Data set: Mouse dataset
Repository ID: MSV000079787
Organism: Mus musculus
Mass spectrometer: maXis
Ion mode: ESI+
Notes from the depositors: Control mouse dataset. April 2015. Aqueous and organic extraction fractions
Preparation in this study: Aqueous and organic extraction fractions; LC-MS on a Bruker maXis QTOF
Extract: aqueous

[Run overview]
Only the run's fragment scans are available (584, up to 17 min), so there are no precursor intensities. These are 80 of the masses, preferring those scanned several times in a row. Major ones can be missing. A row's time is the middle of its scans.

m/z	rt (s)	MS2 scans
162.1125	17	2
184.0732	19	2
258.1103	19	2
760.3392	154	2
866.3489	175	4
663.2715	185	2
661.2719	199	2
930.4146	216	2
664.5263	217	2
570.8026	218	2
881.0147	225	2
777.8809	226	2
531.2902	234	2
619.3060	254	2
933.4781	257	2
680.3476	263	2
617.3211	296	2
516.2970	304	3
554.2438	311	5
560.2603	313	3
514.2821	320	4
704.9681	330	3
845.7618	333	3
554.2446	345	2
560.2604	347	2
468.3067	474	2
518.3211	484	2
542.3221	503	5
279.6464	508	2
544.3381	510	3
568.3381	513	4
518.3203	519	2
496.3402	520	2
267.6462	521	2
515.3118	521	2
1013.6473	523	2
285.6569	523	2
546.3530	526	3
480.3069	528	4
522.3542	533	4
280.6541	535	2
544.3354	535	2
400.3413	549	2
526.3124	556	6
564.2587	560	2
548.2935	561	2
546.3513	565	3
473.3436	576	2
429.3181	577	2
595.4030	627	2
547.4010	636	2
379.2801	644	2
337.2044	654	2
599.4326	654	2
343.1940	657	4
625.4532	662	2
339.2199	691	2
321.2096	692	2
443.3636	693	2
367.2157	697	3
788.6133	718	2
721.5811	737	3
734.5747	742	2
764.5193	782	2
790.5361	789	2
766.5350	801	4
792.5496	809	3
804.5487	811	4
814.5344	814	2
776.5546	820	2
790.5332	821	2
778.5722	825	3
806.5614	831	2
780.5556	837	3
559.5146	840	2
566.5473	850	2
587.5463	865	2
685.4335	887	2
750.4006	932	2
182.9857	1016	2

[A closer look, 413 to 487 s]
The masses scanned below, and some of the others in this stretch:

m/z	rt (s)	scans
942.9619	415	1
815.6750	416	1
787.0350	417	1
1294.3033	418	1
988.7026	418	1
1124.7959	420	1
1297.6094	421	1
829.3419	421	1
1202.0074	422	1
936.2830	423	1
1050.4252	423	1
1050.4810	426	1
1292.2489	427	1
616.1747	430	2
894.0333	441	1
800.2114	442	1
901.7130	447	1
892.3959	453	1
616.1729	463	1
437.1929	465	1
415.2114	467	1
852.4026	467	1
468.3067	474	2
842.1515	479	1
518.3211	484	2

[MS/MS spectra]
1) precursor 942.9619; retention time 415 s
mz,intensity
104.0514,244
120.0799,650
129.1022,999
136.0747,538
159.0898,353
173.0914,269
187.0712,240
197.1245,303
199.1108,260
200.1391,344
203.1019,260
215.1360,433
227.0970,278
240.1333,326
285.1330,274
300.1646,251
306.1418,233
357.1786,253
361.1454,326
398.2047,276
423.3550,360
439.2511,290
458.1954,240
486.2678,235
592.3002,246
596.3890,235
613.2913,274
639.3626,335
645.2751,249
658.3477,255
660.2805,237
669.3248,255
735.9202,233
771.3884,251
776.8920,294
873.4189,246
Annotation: Fragments with one fitting formula: 129.1022 C6H13N2O+, 120.0799 C8H10N+.

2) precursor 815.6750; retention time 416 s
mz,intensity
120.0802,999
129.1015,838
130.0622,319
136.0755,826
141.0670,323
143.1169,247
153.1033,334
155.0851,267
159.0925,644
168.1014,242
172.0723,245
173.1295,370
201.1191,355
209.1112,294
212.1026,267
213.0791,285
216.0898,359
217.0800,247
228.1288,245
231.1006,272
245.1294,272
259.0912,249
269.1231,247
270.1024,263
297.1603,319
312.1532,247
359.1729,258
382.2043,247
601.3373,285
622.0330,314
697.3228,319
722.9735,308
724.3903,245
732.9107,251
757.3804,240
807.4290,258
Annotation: Fragments with one fitting formula: 155.0851 C12H11+, 120.0802 C8H10N+.

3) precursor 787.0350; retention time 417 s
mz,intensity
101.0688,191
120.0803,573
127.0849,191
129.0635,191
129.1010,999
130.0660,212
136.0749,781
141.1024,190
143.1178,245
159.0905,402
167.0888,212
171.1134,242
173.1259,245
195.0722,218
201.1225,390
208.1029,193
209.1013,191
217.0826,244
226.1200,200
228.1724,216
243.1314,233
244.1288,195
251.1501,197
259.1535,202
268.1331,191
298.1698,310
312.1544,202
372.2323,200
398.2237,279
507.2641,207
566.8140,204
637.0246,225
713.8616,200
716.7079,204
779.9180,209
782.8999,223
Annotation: Fragments with one fitting formula: 159.0905 C10H11N2+, 143.1178 C7H15N2O+, 141.1024 C7H13N2O+, 120.0803 C8H10N+.

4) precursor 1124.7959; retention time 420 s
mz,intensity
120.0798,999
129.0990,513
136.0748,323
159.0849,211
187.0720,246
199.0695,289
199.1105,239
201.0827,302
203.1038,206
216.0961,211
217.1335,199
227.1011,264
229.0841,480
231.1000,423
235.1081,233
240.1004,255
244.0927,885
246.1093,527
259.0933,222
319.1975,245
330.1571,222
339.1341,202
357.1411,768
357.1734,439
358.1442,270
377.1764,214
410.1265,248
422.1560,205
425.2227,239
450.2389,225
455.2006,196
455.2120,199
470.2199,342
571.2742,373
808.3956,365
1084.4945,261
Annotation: Fragments with one fitting formula: 120.0798 C8H10N+.

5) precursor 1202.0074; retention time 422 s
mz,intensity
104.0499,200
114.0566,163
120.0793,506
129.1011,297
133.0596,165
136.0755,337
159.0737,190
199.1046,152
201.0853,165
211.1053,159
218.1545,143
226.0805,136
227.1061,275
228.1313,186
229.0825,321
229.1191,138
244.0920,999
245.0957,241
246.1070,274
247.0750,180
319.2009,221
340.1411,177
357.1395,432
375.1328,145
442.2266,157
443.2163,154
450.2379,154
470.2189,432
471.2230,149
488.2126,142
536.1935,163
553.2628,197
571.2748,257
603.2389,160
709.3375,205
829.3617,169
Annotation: Fragments with one fitting formula: 136.0755 C8H10NO+, 104.0499 C7H6N+.

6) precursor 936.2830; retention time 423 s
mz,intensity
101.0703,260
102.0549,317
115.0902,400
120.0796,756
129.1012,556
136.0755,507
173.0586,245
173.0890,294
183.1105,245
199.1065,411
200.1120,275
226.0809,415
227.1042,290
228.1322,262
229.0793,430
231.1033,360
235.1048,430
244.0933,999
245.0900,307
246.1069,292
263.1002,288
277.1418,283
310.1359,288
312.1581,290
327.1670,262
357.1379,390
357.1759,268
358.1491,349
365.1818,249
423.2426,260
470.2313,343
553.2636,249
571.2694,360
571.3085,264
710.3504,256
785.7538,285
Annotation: Fragments with one fitting formula: 102.0549 C4H8NO2+, 101.0703 C4H9N2O+.

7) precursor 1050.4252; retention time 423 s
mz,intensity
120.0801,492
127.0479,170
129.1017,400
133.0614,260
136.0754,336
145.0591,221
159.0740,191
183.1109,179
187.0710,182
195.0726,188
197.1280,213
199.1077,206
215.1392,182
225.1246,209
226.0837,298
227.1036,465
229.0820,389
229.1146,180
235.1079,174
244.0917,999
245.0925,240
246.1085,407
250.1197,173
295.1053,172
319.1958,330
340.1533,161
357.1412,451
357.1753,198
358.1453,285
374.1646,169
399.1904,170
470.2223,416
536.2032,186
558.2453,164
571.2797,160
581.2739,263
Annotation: Fragments with one fitting formula: 145.0591 C5H9N2O3+, 120.0801 C8H10N+.

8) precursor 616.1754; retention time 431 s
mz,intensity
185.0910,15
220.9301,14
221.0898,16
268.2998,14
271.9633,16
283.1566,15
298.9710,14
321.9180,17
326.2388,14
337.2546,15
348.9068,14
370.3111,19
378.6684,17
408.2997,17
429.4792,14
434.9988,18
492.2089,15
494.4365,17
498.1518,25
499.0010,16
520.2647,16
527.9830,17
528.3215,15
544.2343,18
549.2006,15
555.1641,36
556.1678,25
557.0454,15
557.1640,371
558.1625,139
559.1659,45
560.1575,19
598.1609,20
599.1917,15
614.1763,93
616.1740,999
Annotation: Tentative formulas, best first: C26H29F3N3O11+ 0.18.

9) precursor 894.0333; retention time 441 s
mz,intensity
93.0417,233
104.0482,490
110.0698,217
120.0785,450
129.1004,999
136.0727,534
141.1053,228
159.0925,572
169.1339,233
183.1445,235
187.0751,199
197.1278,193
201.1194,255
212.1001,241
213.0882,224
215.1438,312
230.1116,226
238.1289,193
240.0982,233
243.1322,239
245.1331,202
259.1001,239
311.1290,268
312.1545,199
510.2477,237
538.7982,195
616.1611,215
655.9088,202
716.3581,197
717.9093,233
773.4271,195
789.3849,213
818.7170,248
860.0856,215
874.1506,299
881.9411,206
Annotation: Fragments with one fitting formula: 169.1339 C9H17N2O+.

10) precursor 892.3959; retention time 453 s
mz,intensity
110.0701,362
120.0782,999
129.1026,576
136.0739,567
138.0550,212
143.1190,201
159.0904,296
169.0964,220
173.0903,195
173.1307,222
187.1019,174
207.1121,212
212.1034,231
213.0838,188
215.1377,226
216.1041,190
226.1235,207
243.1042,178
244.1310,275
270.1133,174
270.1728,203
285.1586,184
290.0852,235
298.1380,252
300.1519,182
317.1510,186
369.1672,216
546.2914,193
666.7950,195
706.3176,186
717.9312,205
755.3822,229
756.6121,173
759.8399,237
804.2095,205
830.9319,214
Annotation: Fragments with one fitting formula: 159.0904 C10H11N2+, 138.0550 C7H8NO2+, 129.1026 C6H13N2O+.

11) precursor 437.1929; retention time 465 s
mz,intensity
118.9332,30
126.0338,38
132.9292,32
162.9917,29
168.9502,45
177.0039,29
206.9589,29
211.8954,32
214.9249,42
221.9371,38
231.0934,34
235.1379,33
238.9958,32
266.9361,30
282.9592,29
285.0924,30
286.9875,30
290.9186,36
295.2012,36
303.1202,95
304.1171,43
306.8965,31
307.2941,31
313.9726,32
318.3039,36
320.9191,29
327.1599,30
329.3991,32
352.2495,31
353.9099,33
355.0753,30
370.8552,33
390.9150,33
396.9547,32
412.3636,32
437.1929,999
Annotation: Composition C24H30NaO6+; not identified further. Another ion of the same compound would help confirm this.

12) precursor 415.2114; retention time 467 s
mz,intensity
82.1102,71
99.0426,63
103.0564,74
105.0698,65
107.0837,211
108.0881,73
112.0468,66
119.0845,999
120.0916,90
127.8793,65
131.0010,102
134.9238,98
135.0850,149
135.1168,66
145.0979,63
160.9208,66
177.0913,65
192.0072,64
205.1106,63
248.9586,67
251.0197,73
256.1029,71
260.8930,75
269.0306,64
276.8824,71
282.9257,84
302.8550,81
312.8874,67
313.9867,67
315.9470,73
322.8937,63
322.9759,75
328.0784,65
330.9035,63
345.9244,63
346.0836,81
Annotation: Likely formula C24H30O6 ([M+H]+, ion C24H31O6+).
Peak assignments:
  177.0913: C11H13O2+
  135.1168: C10H15+
  119.0845: C9H11+
  107.0837: C8H11+
  105.0698: C8H9+
  99.0426: C5H7O2+

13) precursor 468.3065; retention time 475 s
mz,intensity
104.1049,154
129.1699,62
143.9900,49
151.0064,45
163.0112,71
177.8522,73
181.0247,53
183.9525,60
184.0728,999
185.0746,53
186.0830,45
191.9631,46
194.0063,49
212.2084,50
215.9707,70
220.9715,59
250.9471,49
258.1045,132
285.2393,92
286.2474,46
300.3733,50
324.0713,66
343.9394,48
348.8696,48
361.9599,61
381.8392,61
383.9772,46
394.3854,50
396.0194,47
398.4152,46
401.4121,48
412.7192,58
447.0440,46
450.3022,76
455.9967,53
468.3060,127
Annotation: Composition C22H47NO7P+; not identified further. Likely class: Glycerophospholipids.
Peak assignments:
  468.3060: C22H47NO7P+ (precursor)
  285.2393: C17H33O3+
  184.0728: C5H15NO4P+
  181.0247: C5H10O5P+

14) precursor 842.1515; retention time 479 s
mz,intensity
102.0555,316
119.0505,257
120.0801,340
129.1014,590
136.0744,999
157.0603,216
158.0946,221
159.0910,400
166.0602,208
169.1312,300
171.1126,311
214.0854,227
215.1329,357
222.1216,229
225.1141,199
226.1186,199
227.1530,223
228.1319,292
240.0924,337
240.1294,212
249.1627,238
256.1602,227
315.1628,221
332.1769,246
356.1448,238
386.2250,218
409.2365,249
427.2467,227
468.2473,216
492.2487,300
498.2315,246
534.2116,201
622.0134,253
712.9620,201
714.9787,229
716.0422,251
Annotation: Fragments with one fitting formula: 120.0801 C8H10N+, 102.0555 C4H8NO2+.

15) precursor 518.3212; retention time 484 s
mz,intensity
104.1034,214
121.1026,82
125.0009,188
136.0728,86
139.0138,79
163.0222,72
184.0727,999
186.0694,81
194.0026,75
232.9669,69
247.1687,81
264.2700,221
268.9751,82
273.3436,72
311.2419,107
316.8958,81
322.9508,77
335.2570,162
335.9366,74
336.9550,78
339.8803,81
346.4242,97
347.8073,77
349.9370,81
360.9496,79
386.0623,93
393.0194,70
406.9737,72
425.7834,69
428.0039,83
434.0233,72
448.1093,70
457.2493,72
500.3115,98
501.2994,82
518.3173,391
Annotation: Likely formula C26H48NO7P ([M+H]+, ion C26H49NO7P+). Likely class: Glycerophospholipids.
Peak assignments:
  518.3173: C26H49NO7P+ (precursor)
  500.3115: C26H47NO6P+ (loss of H2O)
  335.2570: C21H35O3+
  247.1687: C16H23O2+
  184.0727: C5H15NO4P+
  139.0138: C3H8O4P+

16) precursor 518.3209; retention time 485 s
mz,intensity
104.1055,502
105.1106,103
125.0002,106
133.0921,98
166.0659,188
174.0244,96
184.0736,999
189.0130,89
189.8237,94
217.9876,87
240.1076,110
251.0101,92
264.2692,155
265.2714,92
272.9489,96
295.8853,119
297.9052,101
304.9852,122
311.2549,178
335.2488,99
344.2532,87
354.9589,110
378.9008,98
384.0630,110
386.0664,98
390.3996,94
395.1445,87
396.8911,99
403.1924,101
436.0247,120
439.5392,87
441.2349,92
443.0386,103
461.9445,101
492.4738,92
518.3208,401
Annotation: Level 3: LPC 18:3 | C26H48NO7P | [M+H]+.
Peak assignments:
  518.3208: C26H49NO7P+ (precursor)
  441.2349: C23H38O6P+
  311.2549: C19H35O3+
  264.2692: C18H34N+
  125.0002: C2H6O4P+
  104.1055: C5H14NO+

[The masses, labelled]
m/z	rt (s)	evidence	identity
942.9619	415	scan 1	unknown
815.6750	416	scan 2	unknown
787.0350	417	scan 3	unknown
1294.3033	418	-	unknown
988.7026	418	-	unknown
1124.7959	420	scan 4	unknown
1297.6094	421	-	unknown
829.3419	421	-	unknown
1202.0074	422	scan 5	unknown
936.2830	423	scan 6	unknown
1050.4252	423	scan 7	unknown
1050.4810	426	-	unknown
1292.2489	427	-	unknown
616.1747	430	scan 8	unknown
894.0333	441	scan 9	unknown
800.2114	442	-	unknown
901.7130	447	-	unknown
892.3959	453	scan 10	unknown
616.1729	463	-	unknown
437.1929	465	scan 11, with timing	probably [M+Na]+ of the molecule that gives 415.2114 (C24H30O6)
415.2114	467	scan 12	probably C24H30O6 [M+H]+
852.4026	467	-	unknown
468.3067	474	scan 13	C22H47NO7P+
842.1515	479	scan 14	unknown
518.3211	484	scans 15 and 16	LPC 18:3, C26H48NO7P [M+H]+

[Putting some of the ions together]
- At 467 s, 2 masses probably come from one molecule, C24H30O6: 415.2114 [M+H]+ and 437.1929 [M+Na]+.